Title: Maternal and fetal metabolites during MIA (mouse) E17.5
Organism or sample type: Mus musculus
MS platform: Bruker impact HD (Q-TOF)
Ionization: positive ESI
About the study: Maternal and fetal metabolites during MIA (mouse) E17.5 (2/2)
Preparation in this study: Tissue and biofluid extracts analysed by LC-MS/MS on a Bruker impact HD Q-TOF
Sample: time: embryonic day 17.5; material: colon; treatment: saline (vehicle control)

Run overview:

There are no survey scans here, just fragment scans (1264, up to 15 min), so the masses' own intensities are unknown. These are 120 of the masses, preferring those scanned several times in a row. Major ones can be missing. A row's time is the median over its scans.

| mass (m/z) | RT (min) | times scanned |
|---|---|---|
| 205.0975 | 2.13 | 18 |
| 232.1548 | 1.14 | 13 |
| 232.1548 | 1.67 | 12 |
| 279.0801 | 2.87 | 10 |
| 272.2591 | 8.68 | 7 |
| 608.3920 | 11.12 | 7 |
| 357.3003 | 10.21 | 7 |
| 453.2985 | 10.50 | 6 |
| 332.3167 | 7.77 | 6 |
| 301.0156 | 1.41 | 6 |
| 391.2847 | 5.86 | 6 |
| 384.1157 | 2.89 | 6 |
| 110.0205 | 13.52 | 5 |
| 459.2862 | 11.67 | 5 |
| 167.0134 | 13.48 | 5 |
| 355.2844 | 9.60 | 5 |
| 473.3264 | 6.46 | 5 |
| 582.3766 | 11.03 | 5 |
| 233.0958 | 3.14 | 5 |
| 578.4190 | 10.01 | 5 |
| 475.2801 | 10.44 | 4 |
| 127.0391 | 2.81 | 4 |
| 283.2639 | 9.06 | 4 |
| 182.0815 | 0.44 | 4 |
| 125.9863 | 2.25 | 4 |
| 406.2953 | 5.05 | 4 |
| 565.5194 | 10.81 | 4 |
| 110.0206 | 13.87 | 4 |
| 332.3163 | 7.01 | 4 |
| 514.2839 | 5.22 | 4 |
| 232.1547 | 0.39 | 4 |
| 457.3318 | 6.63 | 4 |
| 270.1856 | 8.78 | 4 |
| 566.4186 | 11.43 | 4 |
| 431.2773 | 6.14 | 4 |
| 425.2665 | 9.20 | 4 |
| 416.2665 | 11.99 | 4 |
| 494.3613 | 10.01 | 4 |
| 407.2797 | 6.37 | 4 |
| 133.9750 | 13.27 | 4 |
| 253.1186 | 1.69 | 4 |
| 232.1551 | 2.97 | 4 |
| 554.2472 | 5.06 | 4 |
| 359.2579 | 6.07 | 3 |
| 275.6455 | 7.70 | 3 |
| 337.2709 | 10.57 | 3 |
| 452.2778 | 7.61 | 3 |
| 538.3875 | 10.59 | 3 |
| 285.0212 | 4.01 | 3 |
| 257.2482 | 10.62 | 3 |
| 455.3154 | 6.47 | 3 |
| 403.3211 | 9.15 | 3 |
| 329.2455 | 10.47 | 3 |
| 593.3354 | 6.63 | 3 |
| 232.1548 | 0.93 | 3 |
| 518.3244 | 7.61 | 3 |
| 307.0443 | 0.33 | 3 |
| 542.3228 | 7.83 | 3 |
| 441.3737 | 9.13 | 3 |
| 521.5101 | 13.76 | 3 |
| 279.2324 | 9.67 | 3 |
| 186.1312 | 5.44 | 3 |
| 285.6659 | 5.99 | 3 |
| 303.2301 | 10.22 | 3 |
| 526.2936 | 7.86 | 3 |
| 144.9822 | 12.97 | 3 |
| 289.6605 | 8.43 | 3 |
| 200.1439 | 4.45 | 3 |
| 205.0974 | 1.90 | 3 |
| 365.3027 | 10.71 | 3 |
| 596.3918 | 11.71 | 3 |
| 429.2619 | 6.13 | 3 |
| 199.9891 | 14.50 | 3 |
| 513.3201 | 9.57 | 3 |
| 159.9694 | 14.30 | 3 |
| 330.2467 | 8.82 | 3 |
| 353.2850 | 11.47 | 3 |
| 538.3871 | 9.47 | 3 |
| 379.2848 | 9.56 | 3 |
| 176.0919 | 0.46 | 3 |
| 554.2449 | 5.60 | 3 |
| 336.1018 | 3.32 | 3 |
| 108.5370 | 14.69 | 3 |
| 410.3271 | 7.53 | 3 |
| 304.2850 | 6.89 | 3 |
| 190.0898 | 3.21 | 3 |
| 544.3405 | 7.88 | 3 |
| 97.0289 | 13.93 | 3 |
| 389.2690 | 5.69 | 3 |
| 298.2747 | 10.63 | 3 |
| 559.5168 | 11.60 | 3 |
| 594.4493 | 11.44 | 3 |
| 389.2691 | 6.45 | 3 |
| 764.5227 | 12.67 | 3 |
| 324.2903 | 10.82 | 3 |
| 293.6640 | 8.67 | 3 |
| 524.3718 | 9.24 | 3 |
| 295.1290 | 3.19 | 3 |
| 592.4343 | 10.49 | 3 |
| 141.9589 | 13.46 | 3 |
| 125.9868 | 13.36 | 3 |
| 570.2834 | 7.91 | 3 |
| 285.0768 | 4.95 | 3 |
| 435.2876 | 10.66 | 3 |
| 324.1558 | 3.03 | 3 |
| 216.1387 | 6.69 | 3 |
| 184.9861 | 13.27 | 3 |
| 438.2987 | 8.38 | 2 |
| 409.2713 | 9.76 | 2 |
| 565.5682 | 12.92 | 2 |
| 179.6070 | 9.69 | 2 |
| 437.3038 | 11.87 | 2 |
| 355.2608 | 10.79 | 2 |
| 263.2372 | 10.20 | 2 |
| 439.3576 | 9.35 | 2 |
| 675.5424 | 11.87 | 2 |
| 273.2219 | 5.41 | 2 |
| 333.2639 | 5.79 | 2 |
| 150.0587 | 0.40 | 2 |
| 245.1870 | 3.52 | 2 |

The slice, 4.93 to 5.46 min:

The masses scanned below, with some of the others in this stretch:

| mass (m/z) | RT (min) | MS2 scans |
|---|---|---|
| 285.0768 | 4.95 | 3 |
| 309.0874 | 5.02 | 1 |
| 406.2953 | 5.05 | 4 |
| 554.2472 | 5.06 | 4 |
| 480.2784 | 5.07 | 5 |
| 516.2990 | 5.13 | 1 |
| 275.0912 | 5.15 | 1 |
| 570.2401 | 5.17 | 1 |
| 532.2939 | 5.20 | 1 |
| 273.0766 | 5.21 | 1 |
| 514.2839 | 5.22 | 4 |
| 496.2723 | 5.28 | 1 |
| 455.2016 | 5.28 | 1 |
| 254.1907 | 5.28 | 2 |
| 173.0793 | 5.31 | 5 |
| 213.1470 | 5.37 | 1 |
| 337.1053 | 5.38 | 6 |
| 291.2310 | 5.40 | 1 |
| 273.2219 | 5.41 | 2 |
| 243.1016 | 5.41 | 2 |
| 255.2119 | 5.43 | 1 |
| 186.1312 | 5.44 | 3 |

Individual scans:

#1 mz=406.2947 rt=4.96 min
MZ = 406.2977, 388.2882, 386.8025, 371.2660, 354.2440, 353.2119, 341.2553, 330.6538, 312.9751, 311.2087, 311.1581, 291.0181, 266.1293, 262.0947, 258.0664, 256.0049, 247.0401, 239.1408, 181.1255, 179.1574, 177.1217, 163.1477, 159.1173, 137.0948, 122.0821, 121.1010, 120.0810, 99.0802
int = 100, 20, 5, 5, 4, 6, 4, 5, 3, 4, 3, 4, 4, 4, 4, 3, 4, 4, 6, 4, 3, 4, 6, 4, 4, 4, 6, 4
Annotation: Best ion formula, uncertain: C24H40NO4+. This scan alone may not settle the call.

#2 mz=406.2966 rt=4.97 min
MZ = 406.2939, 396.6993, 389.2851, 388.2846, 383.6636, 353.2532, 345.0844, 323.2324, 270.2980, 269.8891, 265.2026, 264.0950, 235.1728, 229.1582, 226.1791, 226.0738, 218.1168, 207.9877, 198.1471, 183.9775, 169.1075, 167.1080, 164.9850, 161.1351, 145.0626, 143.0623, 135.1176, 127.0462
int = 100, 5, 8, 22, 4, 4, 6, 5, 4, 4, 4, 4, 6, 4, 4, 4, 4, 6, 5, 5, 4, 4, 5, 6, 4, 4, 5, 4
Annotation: Small ions: 135.1176 C10H15+.

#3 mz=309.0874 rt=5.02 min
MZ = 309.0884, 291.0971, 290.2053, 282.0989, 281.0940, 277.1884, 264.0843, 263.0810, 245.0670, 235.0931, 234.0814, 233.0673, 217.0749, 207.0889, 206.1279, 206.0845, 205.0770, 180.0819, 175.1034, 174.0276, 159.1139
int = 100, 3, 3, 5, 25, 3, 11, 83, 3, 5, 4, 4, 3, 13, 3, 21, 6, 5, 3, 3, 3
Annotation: Fragment formulas: 205.0770 C14H9N2+, 180.0819 C13H10N+. Ion formula C17H13N2O4+; adduct and structure open.

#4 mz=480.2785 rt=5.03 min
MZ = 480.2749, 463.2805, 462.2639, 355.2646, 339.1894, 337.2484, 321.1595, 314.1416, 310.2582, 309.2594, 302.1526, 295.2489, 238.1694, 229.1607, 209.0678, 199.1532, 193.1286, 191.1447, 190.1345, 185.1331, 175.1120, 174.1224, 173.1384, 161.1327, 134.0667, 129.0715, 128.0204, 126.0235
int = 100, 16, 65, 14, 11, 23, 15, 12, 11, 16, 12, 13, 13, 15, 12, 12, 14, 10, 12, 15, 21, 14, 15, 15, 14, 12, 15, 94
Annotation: Small ions: 161.1327 C12H17+.

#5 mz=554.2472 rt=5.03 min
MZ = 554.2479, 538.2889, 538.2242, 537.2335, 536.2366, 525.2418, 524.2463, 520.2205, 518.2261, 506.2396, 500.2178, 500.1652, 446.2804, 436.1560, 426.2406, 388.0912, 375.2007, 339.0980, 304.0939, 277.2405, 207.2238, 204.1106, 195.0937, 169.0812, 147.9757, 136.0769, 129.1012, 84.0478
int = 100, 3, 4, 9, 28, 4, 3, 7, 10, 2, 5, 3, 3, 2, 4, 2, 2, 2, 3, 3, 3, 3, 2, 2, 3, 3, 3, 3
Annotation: Mass differences fit H2O to 536.2366, 2 H2O to 518.2261.

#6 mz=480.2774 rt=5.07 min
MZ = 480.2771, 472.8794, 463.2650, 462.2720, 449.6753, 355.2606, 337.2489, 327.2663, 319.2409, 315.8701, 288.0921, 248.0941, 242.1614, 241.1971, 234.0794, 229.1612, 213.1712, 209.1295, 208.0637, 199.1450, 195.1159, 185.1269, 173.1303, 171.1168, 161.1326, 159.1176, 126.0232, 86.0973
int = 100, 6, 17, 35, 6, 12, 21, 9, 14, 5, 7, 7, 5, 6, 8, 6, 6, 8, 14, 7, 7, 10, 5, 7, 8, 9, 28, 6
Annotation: Fragments: 208.0637 C7H14NO4S+, 159.1176 C12H15+, 126.0232 C2H8NO3S+. Best ion formula, uncertain: C26H42NO5S+. Possibly formed in the source.

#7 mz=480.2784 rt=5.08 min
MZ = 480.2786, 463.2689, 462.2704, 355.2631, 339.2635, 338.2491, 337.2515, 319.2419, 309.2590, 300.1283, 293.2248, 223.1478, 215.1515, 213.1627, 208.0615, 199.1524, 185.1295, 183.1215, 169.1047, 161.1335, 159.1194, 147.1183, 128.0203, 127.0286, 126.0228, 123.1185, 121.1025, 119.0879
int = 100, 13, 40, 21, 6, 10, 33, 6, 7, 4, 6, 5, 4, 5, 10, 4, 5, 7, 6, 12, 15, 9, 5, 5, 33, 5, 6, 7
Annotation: Ion formula C26H42NO5S+; adduct and structure open.

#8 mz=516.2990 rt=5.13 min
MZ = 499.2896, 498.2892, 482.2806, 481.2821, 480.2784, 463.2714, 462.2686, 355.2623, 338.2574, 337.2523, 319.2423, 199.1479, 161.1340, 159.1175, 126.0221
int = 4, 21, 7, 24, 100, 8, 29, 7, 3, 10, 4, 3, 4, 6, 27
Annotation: Fragments: 480.2784 C26H42NO5S+, 462.2686 C26H40NO4S+, 126.0221 C2H8NO3S+. Putatively taurohyocholic acid (C26H45NO7S, [M+H]+): CC(CCC(=O)NCCS(=O)(=O)O)C1CCC2C3C(O)C(O)C4CC(O)CCC4(C)C3CCC12C. Belongs to Lipids and lipid-like molecules > Steroids and steroid derivatives.

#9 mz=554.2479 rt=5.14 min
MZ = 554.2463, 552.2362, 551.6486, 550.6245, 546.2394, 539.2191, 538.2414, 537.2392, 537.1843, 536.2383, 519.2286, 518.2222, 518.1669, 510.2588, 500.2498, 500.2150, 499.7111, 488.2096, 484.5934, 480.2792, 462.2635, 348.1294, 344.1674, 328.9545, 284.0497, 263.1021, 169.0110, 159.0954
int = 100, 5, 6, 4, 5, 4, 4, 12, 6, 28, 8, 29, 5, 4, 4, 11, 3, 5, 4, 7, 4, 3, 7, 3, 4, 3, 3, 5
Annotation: Mass differences fit H2O to 536.2383, CO2 to 510.2588.

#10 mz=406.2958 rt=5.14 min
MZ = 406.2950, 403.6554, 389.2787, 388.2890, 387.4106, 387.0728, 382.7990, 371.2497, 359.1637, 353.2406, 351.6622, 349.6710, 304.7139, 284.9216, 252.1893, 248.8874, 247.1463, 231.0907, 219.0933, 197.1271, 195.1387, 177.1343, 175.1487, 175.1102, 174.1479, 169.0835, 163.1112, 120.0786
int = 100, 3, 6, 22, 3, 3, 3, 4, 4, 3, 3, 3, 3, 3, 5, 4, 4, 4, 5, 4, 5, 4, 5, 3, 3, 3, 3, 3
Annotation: Best ion formula, uncertain: C24H40NO4+. This scan alone may not settle the call.

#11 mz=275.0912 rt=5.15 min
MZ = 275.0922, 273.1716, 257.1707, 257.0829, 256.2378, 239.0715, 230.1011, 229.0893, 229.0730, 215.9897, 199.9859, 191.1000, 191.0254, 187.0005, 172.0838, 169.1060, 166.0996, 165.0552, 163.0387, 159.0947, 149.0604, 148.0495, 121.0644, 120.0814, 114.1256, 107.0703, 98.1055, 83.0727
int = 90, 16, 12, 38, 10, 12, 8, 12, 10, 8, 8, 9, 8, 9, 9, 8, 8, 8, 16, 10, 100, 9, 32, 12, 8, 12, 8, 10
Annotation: Mass differences fit 2 H2O to 239.0715. Small ions: 120.0814 C8H10N+, 107.0703 C4H11O3+.

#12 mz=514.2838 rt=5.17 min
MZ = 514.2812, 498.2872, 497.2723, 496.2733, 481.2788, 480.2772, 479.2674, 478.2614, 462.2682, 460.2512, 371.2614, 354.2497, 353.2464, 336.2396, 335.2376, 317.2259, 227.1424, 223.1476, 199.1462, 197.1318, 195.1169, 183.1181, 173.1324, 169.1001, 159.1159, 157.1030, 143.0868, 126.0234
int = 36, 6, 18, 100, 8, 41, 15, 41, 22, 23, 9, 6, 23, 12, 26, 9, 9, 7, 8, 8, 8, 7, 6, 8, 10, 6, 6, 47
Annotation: Peaks explained: 496.2733 C26H42NO6S+, 335.2376 C24H31O+. Likely formula C26H43NO7S ([M+H]+, ion C26H44NO7S+).

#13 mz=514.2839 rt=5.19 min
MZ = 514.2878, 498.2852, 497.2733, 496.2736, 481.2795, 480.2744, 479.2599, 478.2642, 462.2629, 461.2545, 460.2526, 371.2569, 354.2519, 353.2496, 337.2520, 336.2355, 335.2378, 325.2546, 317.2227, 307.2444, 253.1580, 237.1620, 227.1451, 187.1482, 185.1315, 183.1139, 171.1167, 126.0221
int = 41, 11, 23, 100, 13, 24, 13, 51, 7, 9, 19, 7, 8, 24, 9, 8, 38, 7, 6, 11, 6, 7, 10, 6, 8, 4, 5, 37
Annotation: Assigned product ions: 496.2736 C26H42NO6S+, 478.2642 C26H40NO5S+, 335.2378 C24H31O+, 126.0221 C2H8NO3S+. Likely formula C26H43NO7S ([M+H]+, ion C26H44NO7S+).
Possible structures for C26H43NO7S [M+H]+ (probability): CC(CCC(=O)NCCS(=O)(=O)O)C1CCC2C3C(=O)C(O)C4CC(O)CCC4(C)C3CCC12C (in silico), p=11% | 7-oxo-taurodeoxycholate, CC(CCC(=O)NCCS(=O)(=O)O)C1CCC2C3C(=O)CC4CC(O)CCC4(C)C3CC(O)C12C, p=9% | other, p=80%

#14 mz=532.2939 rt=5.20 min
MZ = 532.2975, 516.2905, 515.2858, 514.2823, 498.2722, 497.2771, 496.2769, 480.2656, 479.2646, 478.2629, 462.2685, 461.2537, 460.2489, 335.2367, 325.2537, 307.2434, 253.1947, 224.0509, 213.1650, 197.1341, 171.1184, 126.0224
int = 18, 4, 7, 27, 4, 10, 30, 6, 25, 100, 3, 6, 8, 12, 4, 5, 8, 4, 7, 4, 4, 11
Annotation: Fragment formulas: 478.2629 C26H40NO5S+, 335.2367 C24H31O+, 213.1650 C16H21+, 126.0224 C2H8NO3S+. Tentatively CC(CC(O)C(=O)NCCS(=O)(=O)O)C1CCC2C3C(O)CC4CC(O)CCC4(C)C3CC(O)C12C or a related isomer (C26H45NO8S, [M+H]+). Likely class: Steroids and steroid derivatives.
Possible structures for C26H45NO8S [M+H]+ (probability): CC(CC(O)C(=O)NCCS(=O)(=O)O)C1CCC2C3C(O)CC4CC(O)CCC4(C)C3CC(O)C12C, p=16% | CC(CC(O)C(=O)NCCS(=O)(=O)O)C1CC(O)C2C3C(O)CC4CC(O)CCC4(C)C3CCC12C, p=3% | other, p=81%

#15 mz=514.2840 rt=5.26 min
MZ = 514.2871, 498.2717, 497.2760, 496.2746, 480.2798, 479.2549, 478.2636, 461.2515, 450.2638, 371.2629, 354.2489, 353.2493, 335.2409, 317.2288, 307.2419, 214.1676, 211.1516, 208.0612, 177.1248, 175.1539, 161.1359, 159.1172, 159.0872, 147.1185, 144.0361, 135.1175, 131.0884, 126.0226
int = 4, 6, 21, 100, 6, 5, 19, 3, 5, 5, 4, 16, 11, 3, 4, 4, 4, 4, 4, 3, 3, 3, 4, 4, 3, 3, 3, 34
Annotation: Comes out with scan 14, and the two masses fit one molecule, C26H45NO8S, as [M+H]+ there and [M+H-H2O]+ here. That would make the ion C26H44NO7S+.
Possible structures for C26H43NO7S [M+H]+ (probability): CC(CCC(=O)NCCS(=O)(=O)O)C1CCC2C3C(=O)C(O)C4CC(O)CCC4(C)C3CCC12C (in silico), p=11% | 7-oxo-taurodeoxycholate, CC(CCC(=O)NCCS(=O)(=O)O)C1CCC2C3C(=O)CC4CC(O)CCC4(C)C3CC(O)C12C, p=9% | other, p=80%

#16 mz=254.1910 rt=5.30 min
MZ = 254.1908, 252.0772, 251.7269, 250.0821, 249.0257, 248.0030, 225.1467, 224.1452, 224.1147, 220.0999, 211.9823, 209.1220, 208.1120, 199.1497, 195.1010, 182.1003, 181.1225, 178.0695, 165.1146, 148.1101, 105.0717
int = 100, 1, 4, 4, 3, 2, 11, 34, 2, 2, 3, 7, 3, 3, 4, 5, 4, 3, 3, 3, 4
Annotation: Best ion formula, uncertain: C18H24N+. This scan alone may not settle the call.

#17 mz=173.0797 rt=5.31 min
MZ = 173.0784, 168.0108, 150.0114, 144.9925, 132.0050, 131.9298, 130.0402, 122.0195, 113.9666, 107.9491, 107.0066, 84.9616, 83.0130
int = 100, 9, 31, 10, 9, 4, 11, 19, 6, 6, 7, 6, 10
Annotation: Small ions: 83.0130 C4H3O2+.

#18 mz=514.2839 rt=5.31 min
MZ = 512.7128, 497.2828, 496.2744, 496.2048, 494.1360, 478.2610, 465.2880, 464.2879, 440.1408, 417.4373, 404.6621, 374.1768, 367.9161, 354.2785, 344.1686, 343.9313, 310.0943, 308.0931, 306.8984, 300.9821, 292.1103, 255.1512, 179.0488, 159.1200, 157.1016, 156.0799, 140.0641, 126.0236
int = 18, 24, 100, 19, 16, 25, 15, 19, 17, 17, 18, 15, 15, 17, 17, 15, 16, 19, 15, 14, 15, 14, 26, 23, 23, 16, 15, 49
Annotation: Comes out with scan 14, and together they fit one molecule, C26H45NO8S, as [M+H]+ there and [M+H-H2O]+ here. That would make the ion C26H44NO7S+.

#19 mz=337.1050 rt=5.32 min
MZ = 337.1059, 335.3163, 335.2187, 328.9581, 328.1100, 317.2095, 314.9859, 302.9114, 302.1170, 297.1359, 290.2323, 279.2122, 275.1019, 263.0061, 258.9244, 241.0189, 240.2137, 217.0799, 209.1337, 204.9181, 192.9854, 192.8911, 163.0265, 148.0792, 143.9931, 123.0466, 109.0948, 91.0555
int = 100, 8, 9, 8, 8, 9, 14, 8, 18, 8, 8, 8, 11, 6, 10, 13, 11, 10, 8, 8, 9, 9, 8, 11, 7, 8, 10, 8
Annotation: Best ion formula, uncertain: C18H18NaO5+.

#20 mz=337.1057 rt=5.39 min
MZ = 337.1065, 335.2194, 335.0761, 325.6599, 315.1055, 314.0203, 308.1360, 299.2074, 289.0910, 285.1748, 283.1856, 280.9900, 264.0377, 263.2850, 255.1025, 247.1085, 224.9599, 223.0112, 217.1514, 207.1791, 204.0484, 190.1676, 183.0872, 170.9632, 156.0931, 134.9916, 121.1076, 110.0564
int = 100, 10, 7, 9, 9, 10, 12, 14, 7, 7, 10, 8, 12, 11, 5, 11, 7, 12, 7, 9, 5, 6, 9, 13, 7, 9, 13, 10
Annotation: Best ion formula, uncertain: C18H18NaO5+. This scan alone may not settle the call.

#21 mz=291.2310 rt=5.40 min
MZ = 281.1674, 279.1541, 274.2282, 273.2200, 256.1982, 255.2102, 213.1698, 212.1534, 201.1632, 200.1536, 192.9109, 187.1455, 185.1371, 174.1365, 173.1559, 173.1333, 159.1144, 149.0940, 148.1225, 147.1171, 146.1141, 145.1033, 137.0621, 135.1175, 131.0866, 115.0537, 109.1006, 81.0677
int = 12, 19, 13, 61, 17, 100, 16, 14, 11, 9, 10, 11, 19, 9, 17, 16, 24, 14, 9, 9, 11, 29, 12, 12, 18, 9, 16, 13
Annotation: Best ion formula, uncertain: C19H31O2+. Another ion of the same compound would help confirm this.

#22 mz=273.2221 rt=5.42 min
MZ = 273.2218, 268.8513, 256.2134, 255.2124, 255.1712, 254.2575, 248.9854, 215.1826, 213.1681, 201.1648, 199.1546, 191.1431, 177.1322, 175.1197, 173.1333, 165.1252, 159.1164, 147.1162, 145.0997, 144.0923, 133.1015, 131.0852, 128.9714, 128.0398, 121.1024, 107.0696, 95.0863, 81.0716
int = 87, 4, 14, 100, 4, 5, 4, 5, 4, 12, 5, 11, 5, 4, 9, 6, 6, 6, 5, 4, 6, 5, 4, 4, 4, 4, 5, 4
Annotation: Fragments: 255.2124 C19H27+, 201.1648 C15H21+, 191.1431 C13H19O+. Ion formula C19H29O+; adduct and structure open.

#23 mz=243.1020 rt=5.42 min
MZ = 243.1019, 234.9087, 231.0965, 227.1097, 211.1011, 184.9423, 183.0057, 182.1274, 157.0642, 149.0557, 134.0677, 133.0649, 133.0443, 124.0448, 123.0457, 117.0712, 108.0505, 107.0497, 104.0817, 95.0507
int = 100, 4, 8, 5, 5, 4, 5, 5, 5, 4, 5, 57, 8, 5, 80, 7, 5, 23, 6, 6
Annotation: Small ions: 107.0497 C7H7O+, 104.0817 C3H10N3O+.

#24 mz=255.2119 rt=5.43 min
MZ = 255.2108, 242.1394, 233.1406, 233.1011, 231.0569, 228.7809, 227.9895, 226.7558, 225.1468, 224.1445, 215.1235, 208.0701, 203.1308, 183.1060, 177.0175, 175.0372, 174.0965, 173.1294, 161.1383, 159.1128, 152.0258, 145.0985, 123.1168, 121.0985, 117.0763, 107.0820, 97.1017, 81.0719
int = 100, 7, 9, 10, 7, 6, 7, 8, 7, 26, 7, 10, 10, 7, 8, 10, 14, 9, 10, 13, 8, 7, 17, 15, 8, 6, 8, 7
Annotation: Best ion formula, uncertain: C19H27+. Another ion of the same compound would help confirm this.

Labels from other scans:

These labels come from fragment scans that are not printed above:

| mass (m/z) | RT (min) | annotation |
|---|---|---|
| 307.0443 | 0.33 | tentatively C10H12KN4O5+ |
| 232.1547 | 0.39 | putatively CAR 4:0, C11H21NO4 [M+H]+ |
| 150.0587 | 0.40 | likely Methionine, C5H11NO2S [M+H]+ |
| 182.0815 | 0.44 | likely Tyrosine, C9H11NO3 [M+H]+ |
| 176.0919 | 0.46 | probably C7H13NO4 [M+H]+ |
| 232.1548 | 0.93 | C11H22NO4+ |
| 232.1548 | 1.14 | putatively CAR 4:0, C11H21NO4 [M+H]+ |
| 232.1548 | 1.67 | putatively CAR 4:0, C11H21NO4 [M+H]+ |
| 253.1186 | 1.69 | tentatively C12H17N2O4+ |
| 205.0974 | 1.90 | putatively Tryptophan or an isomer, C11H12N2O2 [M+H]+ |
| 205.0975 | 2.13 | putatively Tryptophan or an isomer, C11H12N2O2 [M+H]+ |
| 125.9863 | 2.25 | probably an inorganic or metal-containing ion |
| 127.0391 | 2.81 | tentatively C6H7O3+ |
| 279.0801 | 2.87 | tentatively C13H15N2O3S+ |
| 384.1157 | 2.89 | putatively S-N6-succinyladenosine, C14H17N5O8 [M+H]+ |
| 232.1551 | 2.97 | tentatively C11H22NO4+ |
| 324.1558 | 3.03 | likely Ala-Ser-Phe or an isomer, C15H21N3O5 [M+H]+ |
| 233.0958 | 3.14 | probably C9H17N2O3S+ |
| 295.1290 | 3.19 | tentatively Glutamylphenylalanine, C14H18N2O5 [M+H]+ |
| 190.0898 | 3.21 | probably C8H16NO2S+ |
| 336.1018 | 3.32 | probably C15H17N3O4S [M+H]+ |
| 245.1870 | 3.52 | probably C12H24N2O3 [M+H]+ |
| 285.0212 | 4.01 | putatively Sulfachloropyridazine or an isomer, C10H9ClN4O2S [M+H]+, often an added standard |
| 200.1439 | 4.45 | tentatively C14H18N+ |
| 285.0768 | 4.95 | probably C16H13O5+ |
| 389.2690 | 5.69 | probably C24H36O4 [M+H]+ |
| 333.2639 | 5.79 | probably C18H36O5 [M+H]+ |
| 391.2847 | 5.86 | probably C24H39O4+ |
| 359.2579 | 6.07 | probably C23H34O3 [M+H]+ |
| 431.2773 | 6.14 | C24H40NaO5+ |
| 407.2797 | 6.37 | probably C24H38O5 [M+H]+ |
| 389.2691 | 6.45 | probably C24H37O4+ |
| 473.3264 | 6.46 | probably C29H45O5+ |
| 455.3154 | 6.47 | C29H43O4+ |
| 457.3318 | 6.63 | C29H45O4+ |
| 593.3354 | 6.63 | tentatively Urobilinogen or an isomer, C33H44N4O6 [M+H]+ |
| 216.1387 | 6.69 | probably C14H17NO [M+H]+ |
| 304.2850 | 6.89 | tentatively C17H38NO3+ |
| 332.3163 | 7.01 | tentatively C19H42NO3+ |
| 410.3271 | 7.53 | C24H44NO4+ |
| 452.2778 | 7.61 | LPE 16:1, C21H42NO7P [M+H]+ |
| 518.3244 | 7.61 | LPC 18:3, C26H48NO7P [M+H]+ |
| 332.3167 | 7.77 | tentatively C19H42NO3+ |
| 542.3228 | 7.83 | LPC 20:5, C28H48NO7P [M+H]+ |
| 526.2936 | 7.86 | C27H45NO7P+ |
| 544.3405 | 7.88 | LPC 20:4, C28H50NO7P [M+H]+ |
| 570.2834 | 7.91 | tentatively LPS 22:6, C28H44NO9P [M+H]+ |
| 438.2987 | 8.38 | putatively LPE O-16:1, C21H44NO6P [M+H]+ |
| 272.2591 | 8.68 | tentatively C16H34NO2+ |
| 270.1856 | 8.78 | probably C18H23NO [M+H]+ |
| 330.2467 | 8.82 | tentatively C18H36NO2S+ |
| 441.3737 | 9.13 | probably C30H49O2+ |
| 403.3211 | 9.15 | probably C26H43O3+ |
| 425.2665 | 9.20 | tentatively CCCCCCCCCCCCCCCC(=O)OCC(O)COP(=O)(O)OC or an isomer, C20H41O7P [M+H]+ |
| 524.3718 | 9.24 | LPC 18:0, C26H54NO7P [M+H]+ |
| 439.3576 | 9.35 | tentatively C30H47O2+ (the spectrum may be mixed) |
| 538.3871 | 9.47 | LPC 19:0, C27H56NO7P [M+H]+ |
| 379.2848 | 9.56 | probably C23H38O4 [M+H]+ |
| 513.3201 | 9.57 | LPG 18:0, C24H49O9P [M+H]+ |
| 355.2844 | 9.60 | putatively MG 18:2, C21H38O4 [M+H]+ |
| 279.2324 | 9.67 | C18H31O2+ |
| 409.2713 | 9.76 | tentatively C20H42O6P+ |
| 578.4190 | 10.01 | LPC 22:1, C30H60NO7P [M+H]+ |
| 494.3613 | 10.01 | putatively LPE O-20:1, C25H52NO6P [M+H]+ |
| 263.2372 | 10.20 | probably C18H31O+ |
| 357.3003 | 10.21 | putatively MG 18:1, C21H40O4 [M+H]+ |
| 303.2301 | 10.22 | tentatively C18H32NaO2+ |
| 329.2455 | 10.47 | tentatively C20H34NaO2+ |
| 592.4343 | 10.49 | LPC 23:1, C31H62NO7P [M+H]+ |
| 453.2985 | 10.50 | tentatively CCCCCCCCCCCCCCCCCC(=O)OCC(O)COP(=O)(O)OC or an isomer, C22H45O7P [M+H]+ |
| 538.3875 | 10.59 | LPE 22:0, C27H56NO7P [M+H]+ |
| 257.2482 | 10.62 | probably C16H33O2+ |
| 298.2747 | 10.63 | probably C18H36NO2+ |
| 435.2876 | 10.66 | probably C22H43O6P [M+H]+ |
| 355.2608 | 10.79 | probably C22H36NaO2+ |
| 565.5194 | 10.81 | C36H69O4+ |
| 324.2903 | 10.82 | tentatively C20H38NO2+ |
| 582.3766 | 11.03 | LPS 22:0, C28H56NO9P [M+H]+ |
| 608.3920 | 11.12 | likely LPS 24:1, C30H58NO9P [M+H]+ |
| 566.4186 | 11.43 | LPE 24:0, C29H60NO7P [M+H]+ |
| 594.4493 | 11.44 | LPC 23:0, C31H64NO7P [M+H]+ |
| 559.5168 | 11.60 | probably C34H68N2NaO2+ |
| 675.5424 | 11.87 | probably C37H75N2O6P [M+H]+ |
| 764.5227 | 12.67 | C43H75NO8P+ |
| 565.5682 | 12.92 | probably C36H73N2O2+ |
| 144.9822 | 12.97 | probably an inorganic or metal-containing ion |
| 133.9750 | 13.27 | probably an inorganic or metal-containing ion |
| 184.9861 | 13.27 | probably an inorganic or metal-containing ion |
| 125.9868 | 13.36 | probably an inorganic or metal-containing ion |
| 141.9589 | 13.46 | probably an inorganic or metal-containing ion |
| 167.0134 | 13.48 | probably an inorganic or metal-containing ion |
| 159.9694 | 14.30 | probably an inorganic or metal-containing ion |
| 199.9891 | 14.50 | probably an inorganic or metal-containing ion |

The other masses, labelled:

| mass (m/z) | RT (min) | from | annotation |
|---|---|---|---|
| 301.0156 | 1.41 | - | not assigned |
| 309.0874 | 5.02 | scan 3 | probably C17H13N2O4+ |
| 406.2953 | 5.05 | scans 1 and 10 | tentatively C24H40NO4+ |
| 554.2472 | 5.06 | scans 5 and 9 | not assigned |
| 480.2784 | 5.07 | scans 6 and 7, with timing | probably [M+H-2H2O]+ of the molecule that gives 516.2990 (putatively taurohyocholic acid) |
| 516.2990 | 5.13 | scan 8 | putatively taurohyocholic acid, C26H45NO7S [M+H]+ |
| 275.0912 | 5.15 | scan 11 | not assigned |
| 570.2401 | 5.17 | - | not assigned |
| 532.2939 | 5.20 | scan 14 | tentatively CC(CC(O)C(=O)NCCS(=O)(=O)O)C1CCC2C3C(O)CC4CC(O)CCC4(C)C3CC(O)C12C or an isomer, C26H45NO8S [M+H]+ |
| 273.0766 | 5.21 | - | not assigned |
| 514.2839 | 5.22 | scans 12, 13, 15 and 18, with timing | probably [M+H-H2O]+ of the molecule that gives 532.2939 (C26H45NO8S) |
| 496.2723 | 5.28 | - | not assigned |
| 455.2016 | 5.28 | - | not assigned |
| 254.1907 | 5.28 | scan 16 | tentatively C18H24N+ |
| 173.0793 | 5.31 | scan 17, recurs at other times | not assigned (perhaps background, or a peak's tail) |
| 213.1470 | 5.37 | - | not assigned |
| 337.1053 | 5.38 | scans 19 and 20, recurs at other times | tentatively C18H18NaO5+ (perhaps background, or a peak's tail) |
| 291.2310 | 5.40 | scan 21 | tentatively C19H31O2+ |
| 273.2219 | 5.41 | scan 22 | C19H29O+ |
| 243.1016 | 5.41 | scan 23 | not assigned |
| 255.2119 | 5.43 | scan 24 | tentatively C19H27+ |
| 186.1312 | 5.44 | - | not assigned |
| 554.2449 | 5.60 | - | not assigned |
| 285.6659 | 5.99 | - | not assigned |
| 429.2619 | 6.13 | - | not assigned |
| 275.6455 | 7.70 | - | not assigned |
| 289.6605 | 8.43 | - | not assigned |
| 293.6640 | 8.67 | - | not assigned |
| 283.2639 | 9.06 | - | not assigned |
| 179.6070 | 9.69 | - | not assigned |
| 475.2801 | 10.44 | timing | probably [M+Na]+ of the molecule that gives 453.2985 (tentatively CCCCCCCCCCCCCCCCCC(=O)OCC(O)COP(=O)(O)OC or an isomer) |
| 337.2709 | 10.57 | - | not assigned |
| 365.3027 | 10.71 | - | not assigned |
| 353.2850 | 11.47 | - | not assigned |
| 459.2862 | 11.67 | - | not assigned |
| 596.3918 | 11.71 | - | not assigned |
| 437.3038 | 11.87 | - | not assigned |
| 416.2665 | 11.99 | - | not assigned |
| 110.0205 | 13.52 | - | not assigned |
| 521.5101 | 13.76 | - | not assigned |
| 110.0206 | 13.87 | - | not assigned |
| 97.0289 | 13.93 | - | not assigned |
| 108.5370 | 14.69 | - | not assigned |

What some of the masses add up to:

- At 5.13 min, 2 masses probably come from one molecule, putatively taurohyocholic acid (C26H45NO7S): 516.2990 [M+H]+ and 480.2784 [M+H-2H2O]+.
- At 5.20 min, 2 masses probably come from one molecule, tentatively CC(CC(O)C(=O)NCCS(=O)(=O)O)C1CCC2C3C(O)CC4CC(O)CCC4(C)C3CC(O)C12C or an isomer (C26H45NO8S): 532.2939 [M+H]+ and 514.2839 [M+H-H2O]+.
- At 10.50 min, 2 masses probably come from one molecule, tentatively CCCCCCCCCCCCCCCCCC(=O)OCC(O)COP(=O)(O)OC or an isomer (C22H45O7P): 453.2985 [M+H]+ and 475.2801 [M+Na]+.